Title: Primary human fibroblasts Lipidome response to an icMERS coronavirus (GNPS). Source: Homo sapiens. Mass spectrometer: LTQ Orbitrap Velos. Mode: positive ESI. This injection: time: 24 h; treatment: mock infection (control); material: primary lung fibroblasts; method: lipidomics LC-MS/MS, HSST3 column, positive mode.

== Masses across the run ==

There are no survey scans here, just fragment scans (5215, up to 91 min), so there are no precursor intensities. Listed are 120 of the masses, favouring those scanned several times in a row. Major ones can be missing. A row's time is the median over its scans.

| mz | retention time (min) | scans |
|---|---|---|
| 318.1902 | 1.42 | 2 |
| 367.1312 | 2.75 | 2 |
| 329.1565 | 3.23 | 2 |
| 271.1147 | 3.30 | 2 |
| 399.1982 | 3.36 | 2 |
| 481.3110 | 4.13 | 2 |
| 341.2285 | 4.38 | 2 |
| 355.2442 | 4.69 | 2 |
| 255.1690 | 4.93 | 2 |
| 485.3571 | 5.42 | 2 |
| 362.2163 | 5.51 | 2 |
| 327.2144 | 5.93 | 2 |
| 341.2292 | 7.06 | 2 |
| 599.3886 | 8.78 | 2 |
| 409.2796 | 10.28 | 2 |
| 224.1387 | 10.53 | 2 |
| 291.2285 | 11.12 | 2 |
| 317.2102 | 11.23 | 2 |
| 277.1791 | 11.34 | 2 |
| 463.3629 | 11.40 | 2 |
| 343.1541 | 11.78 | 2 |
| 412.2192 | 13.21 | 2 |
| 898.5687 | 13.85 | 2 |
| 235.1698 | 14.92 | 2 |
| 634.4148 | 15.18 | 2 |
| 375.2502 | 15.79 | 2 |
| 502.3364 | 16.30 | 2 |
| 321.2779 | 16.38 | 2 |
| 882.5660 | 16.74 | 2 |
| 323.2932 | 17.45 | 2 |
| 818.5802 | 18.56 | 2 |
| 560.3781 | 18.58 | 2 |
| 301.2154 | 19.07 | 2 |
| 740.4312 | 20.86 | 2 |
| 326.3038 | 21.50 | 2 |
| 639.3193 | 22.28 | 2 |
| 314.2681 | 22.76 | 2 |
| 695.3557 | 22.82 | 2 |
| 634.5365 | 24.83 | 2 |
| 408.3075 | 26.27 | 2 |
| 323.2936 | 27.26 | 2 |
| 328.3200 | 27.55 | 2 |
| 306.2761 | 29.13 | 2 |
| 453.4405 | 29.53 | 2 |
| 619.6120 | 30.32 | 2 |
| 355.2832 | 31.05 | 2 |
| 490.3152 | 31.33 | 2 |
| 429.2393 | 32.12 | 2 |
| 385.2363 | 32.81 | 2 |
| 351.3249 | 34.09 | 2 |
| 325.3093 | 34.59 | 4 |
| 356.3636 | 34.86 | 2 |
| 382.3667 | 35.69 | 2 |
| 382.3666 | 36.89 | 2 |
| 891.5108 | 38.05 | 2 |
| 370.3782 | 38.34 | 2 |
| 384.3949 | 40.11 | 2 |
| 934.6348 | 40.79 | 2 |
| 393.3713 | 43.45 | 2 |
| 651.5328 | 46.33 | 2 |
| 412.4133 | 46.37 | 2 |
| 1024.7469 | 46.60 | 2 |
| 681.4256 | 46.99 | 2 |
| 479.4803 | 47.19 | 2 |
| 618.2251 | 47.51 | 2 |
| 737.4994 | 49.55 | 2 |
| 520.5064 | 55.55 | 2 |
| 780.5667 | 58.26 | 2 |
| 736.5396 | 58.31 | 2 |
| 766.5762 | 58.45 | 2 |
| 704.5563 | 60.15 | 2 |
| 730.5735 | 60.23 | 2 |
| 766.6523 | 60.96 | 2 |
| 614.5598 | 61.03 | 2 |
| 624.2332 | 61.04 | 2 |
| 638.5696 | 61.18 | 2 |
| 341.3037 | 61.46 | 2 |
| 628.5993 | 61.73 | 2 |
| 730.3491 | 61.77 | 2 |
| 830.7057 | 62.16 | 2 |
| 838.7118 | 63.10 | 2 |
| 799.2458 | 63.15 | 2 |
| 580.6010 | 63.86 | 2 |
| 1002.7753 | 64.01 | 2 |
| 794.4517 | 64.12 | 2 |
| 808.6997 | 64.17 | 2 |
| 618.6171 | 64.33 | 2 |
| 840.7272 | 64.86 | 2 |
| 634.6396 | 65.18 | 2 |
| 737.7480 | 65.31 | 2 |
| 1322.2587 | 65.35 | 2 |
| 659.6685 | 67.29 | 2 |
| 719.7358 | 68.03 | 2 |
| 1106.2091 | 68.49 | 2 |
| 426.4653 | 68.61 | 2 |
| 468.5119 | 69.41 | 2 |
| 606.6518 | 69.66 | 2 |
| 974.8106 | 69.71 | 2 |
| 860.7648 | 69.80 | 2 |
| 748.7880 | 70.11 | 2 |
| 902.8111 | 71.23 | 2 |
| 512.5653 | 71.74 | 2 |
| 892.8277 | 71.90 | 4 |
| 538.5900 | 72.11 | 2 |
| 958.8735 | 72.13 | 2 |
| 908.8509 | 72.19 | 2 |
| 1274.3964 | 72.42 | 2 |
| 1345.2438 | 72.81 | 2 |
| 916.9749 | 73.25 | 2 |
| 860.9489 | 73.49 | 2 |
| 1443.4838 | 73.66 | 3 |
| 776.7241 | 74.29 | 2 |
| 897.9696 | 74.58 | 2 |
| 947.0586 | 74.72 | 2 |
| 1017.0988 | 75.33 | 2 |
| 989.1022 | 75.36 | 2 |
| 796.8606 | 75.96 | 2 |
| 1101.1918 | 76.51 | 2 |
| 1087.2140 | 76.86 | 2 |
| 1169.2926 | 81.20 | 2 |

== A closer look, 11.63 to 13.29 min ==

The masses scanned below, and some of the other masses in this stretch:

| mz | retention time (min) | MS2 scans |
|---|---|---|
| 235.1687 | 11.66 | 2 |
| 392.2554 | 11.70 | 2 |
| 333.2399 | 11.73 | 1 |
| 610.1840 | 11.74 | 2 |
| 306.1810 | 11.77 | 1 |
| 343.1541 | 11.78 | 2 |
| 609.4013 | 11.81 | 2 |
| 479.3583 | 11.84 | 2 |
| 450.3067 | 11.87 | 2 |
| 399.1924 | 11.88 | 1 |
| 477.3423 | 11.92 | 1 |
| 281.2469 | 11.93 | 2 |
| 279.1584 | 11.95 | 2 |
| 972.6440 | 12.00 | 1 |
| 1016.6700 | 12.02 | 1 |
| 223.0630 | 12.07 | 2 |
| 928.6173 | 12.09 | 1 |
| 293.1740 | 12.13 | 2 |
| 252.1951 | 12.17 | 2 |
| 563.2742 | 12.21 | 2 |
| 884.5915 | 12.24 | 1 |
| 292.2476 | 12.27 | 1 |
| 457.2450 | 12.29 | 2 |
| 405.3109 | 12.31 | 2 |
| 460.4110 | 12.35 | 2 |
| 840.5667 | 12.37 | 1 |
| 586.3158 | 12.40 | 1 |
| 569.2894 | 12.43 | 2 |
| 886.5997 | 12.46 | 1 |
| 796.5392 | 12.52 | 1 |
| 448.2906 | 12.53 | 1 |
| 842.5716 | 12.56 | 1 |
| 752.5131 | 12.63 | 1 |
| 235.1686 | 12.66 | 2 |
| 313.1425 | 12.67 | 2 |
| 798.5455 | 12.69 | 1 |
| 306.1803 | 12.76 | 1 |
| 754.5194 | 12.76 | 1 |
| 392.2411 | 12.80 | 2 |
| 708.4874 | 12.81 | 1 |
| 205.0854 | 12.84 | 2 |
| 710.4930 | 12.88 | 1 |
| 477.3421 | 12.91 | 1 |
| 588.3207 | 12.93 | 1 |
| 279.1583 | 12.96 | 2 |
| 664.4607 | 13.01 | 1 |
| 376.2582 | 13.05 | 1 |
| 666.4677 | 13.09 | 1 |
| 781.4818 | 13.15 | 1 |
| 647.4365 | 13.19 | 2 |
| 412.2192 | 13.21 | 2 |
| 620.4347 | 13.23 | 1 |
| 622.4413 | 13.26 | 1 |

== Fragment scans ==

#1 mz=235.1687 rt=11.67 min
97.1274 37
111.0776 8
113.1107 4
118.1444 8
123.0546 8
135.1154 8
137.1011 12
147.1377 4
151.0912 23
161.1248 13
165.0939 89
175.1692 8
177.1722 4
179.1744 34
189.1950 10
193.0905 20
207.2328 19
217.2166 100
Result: Best ion formula, uncertain: C15H23O2+. A better scan would help confirm this. Some main peaks are unassigned, so the spectrum may be mixed.

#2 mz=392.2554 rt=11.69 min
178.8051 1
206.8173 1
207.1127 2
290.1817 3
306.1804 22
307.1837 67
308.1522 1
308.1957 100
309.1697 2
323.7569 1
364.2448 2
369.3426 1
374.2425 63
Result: Likely formula C21H33N3O4 ([M+H]+, ion C21H34N3O4+). Likely class: Benzene and substituted derivatives.
Ranked candidates for C21H33N3O4 [M+H]+:
  CC(C)(C)C(=O)Nc1cc(NC(=O)C(C)(C)C)c(O)c(NC(=O)C(C)(C)C)c1 (in silico) 0.04
  CC(C)CC(=O)Nc1cc(NC(=O)CC(C)C)c(O)c(NC(=O)CC(C)C)c1 (in silico) 0.04
  CCCCC(=O)Nc1cc(NC(=O)CCCC)c(O)c(NC(=O)CCCC)c1 (in silico) 0.03
  not listed 0.89

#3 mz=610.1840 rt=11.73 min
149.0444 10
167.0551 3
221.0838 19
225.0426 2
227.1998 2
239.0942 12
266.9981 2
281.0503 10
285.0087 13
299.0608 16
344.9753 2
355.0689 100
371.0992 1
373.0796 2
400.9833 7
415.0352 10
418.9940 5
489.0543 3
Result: Likely siloxane background ion.

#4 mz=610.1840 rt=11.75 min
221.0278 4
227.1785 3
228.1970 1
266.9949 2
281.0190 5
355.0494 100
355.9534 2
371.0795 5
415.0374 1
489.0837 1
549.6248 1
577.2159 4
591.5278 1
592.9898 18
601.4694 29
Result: Likely siloxane background ion. A better scan would help confirm this.

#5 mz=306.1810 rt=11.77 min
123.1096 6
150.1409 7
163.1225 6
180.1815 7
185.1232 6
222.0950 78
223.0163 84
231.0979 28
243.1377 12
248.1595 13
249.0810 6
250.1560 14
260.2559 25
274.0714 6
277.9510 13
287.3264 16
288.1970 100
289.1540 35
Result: Precursor loses NH3 to 289.1540. Small ions: 163.1225 C10H15N2+.

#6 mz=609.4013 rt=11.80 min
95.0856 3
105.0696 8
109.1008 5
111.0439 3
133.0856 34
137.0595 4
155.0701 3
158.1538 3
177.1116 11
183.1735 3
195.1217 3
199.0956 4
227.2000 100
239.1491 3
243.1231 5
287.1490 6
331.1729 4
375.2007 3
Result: Small ions: 133.0856 C6H13O3+, 105.0696 C8H9+. Commonly read as 133.0856 (polyethylene glycol unit), though other structures fit.

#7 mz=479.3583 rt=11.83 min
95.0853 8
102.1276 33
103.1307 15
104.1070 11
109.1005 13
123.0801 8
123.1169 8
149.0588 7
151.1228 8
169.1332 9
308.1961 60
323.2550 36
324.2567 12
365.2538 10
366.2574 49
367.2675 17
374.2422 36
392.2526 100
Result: Small ions: 169.1332 C9H17N2O+, 123.0801 C8H11O+, 109.1005 C8H13+, 104.1070 C5H14NO+, 102.1276 C6H16N+.

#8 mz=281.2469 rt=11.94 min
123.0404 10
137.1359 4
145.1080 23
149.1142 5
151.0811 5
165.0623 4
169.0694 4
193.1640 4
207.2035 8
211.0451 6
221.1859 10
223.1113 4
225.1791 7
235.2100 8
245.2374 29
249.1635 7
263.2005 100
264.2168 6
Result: Best ion formula, uncertain: C18H33O2+. A better scan would help confirm this. Some main peaks are unassigned, so the spectrum may be mixed.

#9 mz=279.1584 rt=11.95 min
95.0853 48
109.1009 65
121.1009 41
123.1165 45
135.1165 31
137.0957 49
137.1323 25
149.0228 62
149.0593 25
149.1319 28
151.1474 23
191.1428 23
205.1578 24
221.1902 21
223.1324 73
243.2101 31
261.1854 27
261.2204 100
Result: Precursor loses C2H2O3 to 205.1578. Likely formula C16H22O4 ([M+H]+, ion C16H23O4+). Likely class: Benzene and substituted derivatives.
Ranked candidates for C16H22O4 [M+H]+:
  Dibutyl phthalate, CCCCOC(=O)c1ccccc1C(=O)OCCCC 0.19
  Diisobutyl phthalate, CC(C)COC(=O)c1ccccc1C(=O)OCC(C)C 0.12
  not listed 0.69

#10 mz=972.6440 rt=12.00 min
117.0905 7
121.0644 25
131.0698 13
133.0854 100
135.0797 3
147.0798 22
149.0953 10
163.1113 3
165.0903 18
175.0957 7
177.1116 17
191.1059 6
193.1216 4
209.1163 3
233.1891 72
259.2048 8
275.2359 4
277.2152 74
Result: Likely formula C48H90O18 ([M+NH4]+, ion C48H94NO18+).
Ranked candidates for C48H90O18 [M+NH4]+:
  CC(C)(C)CC(C)(C)c1ccc(OCCOCCOCCOCCOCCOCCOCCOCCOCCOCCOCCOCCOCCOCCOCCOCCOCCO)cc1 0.20
  CCCCCCCCc1ccc(OCCOCCOCCOCCOCCOCCOCCOCCOCCOCCOCCOCCOCCOCCOCCOCCOCCO)cc1 0.18
  not listed 0.62

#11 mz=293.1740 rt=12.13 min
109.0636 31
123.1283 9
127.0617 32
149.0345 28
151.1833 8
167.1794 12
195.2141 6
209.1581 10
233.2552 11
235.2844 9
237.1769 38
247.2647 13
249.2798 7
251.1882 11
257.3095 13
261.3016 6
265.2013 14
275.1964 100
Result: The ion is C17H25O4+. A better scan would help confirm this. Some main peaks are unassigned, so the spectrum may be mixed.

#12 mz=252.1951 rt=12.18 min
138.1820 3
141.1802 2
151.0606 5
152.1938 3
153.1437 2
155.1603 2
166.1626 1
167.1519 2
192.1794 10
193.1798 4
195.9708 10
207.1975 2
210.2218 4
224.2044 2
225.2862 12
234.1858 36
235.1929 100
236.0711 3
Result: The ion is C15H26NO2+.

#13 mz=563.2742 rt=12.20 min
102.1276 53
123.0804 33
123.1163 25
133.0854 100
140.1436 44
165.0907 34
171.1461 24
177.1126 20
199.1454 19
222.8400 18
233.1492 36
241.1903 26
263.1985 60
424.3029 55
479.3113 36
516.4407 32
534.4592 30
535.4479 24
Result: Small ions: 140.1436 C9H18N+, 123.1163 C9H15+, 123.0804 C8H11O+, 102.1276 C6H16N+.

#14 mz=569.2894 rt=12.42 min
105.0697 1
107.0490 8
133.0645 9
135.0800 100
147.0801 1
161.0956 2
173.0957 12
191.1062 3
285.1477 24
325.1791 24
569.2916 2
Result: Assigned product ions: 285.1477 C18H21O3+, 135.0800 C9H11O+. Tentatively CC(C)(c1ccc(O)cc1)c1ccc(OCC(O)COc2ccc(C(C)(C)c3ccc(OCC4CO4)cc3)cc2)cc1 or a related isomer (C36H40O6, [M+H]+).

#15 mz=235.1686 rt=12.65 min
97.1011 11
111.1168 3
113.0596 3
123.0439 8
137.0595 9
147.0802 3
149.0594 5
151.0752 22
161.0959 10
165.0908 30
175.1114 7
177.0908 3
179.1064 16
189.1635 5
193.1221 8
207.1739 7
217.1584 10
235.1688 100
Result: Fragments: 179.1064 C11H15O2+, 165.0908 C10H13O2+, 151.0752 C9H11O2+. The ion is C15H23O2+.

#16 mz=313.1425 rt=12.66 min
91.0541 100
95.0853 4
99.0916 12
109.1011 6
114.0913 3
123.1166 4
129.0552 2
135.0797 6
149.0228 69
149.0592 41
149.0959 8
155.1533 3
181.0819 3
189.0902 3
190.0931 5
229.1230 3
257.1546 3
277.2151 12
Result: Assigned product ions: 149.0959 C10H13O+, 149.0592 C9H9O2+, 149.0228 C8H5O3+, 91.0541 C7H7+. Tentatively Benzyl butyl phthalate, CCCCOC(=O)c1ccccc1C(=O)OCc1ccccc1 or a related isomer (C19H20O4, [M+H]+). Likely class: Benzene and substituted derivatives.
Ranked candidates for C19H20O4 [M+H]+:
  Benzyl butyl phthalate, CCCCOC(=O)c1ccccc1C(=O)OCc1ccccc1 0.44
  not listed 0.56

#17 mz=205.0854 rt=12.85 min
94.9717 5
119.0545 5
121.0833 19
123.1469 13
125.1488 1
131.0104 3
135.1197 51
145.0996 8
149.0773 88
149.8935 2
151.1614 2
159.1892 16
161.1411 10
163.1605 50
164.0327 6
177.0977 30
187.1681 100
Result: Best ion formula, uncertain: C12H13O3+. A better scan would help confirm this. Some main peaks are unassigned, so the spectrum may be mixed.

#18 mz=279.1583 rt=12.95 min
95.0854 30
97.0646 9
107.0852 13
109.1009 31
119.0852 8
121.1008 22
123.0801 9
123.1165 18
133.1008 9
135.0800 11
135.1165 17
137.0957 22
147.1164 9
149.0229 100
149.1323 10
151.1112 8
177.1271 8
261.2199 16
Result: Likely formula C16H22O4 ([M+H]+, ion C16H23O4+). Likely class: Benzene and substituted derivatives.
Ranked candidates for C16H22O4 [M+H]+:
  Dibutyl phthalate, CCCCOC(=O)c1ccccc1C(=O)OCCCC 0.20
  Diisobutyl phthalate, CC(C)COC(=O)c1ccccc1C(=O)OCC(C)C 0.11
  MEHP, CCCCC(CC)COC(=O)c1ccccc1C(=O)O 0.06
  Octyl hydrogen phthalate, CCCCCCCCOC(=O)c1ccccc1C(=O)O 0.04
  not listed 0.59

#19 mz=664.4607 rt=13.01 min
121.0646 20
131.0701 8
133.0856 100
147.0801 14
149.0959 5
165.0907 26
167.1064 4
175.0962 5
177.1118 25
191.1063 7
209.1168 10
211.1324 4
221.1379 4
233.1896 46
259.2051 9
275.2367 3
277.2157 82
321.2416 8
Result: Tentatively Oxtoxynol-10, CC(C)(C)CC(C)(C)c1ccc(OCCOCCOCCOCCOCCOCCOCCOCCOCCOCCO)cc1 or a related isomer (C34H62O11, [M+NH4]+). Likely class: Benzene and substituted derivatives.
Ranked candidates for C34H62O11 [M+NH4]+:
  Oxtoxynol-10, CC(C)(C)CC(C)(C)c1ccc(OCCOCCOCCOCCOCCOCCOCCOCCOCCOCCO)cc1 0.32
  CCCCCCCCc1ccc(OCCOCCOCCOCCOCCOCCOCCOCCOCCOCCO)cc1 0.09
  CCCCCC(C)(C)c1ccc(OCCOCCOCCOCCOCCOCCOCCOCCOCCOCCO)cc1 0.03
  not listed 0.56

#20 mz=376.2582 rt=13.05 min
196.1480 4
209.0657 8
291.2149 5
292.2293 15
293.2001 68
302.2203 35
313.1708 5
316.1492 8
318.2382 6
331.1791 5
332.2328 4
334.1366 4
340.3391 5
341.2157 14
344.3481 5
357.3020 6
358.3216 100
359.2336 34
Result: Assigned ions: 359.2336 C21H31N2O3+, 332.2328 C19H30N3O2+, 293.2001 C20H25N2+. Best ion formula, uncertain: C21H34N3O3+.

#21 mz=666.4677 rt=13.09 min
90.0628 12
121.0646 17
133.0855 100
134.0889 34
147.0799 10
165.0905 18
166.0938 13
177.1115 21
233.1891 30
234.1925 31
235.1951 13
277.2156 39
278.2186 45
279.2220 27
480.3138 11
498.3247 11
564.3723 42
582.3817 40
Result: Best ion formula, uncertain: C34H66NO11+. The selected precursor is its M+2 isotope peak.

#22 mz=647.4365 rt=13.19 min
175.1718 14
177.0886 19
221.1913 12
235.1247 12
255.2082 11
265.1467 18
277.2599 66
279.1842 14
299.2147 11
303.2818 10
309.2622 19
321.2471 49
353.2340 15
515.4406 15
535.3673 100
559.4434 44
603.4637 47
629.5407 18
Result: The ion is C34H63O11+. A better scan would help confirm this. Some main peaks are unassigned, so the spectrum may be mixed.

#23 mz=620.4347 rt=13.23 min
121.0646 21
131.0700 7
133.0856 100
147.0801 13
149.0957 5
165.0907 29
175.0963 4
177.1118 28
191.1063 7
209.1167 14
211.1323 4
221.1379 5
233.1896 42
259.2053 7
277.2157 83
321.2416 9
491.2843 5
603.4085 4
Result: Tentatively CCCCCCCCc1ccc(OCCOCCOCCOCCOCCOCCOCCOCCOCCO)cc1 or a related isomer (C32H58O10, [M+NH4]+). Likely class: Benzene and substituted derivatives.

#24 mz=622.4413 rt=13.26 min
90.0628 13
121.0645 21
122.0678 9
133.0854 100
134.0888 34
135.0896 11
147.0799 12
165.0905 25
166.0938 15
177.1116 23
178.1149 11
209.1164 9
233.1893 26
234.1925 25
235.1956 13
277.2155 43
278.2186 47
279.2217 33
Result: Tentatively CCCCCCCCc1ccc(OCCOCCOCCOCCOCCOCCOCCOCCOCCO)cc1 or a related isomer (C32H58O10, [M+NH4]+). The selected precursor is its M+2 isotope peak.

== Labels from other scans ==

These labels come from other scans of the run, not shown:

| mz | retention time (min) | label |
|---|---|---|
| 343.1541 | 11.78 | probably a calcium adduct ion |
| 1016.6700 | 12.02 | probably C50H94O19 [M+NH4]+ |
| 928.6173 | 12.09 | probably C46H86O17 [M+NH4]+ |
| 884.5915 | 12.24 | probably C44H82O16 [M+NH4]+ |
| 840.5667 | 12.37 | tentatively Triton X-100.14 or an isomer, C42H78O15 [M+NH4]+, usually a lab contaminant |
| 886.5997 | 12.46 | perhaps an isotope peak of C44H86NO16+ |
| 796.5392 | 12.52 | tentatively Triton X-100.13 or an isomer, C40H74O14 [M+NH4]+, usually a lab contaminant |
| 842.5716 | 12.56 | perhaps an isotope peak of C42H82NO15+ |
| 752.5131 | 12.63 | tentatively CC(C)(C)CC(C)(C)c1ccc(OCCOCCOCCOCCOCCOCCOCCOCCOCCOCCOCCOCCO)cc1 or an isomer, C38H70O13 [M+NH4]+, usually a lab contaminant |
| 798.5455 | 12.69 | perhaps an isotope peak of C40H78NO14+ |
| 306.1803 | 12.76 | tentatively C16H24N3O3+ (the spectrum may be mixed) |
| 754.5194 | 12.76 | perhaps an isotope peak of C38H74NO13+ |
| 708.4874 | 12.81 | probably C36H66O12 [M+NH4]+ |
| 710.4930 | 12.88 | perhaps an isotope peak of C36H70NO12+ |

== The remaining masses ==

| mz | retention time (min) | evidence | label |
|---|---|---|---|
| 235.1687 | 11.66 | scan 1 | tentatively C15H23O2+ (the spectrum may be mixed) |
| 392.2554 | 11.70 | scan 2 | probably C21H33N3O4 [M+H]+ |
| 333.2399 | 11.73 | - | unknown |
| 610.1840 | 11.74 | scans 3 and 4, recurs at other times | probably a siloxane background ion (perhaps background, or a peak's tail) |
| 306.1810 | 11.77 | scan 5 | unknown |
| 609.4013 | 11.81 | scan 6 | unknown |
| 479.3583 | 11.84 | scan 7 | unknown |
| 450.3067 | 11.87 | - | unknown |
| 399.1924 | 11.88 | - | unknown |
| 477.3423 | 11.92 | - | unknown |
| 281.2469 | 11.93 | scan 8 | tentatively C18H33O2+ (the spectrum may be mixed) |
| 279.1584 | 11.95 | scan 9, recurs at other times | probably C16H22O4 [M+H]+ (perhaps background, or a peak's tail) |
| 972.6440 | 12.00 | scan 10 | probably C48H90O18 [M+NH4]+ |
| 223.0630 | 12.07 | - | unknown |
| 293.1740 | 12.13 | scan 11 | probably C17H25O4+ (the spectrum may be mixed) |
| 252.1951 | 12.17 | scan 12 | C15H26NO2+ |
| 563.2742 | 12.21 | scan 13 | unknown |
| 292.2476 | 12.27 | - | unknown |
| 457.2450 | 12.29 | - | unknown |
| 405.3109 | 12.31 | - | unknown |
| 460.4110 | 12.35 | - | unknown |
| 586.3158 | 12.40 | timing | probably [M+NH4]+ of the molecule that gives 569.2894 (C36H40O6), usually a lab contaminant |
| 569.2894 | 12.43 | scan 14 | tentatively CC(C)(c1ccc(O)cc1)c1ccc(OCC(O)COc2ccc(C(C)(C)c3ccc(OCC4CO4)cc3)cc2)cc1 or an isomer, C36H40O6 [M+H]+, usually a lab contaminant |
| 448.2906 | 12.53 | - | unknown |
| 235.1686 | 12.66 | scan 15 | C15H23O2+ |
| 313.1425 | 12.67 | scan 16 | tentatively Benzyl butyl phthalate or an isomer, C19H20O4 [M+H]+, usually a lab contaminant |
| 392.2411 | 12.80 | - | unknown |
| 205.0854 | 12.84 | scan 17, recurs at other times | tentatively C12H13O3+ (the spectrum may be mixed) (perhaps background, or a peak's tail) |
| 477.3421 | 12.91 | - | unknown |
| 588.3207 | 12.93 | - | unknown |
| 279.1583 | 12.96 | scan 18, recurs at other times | probably C16H22O4 [M+H]+ (perhaps background, or a peak's tail) |
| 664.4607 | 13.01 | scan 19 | tentatively Oxtoxynol-10 or an isomer, C34H62O11 [M+NH4]+, usually a lab contaminant |
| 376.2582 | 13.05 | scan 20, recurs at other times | tentatively C21H34N3O3+ (perhaps background, or a peak's tail) |
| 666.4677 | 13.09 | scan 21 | perhaps an isotope peak of C34H66NO11+ |
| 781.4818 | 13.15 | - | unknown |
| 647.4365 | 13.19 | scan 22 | probably C34H63O11+ (the spectrum may be mixed) |
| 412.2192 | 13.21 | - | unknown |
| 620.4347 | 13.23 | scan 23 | tentatively CCCCCCCCc1ccc(OCCOCCOCCOCCOCCOCCOCCOCCOCCO)cc1 or an isomer, C32H58O10 [M+NH4]+, usually a lab contaminant |
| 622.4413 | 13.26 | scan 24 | perhaps an isotope peak of C32H62NO10+ |

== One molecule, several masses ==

- At 12.43 min, 2 masses probably come from one molecule, tentatively CC(C)(c1ccc(O)cc1)c1ccc(OCC(O)COc2ccc(C(C)(C)c3ccc(OCC4CO4)cc3)cc2)cc1 or an isomer (C36H40O6), usually a lab contaminant: 569.2894 [M+H]+ and 586.3158 [M+NH4]+.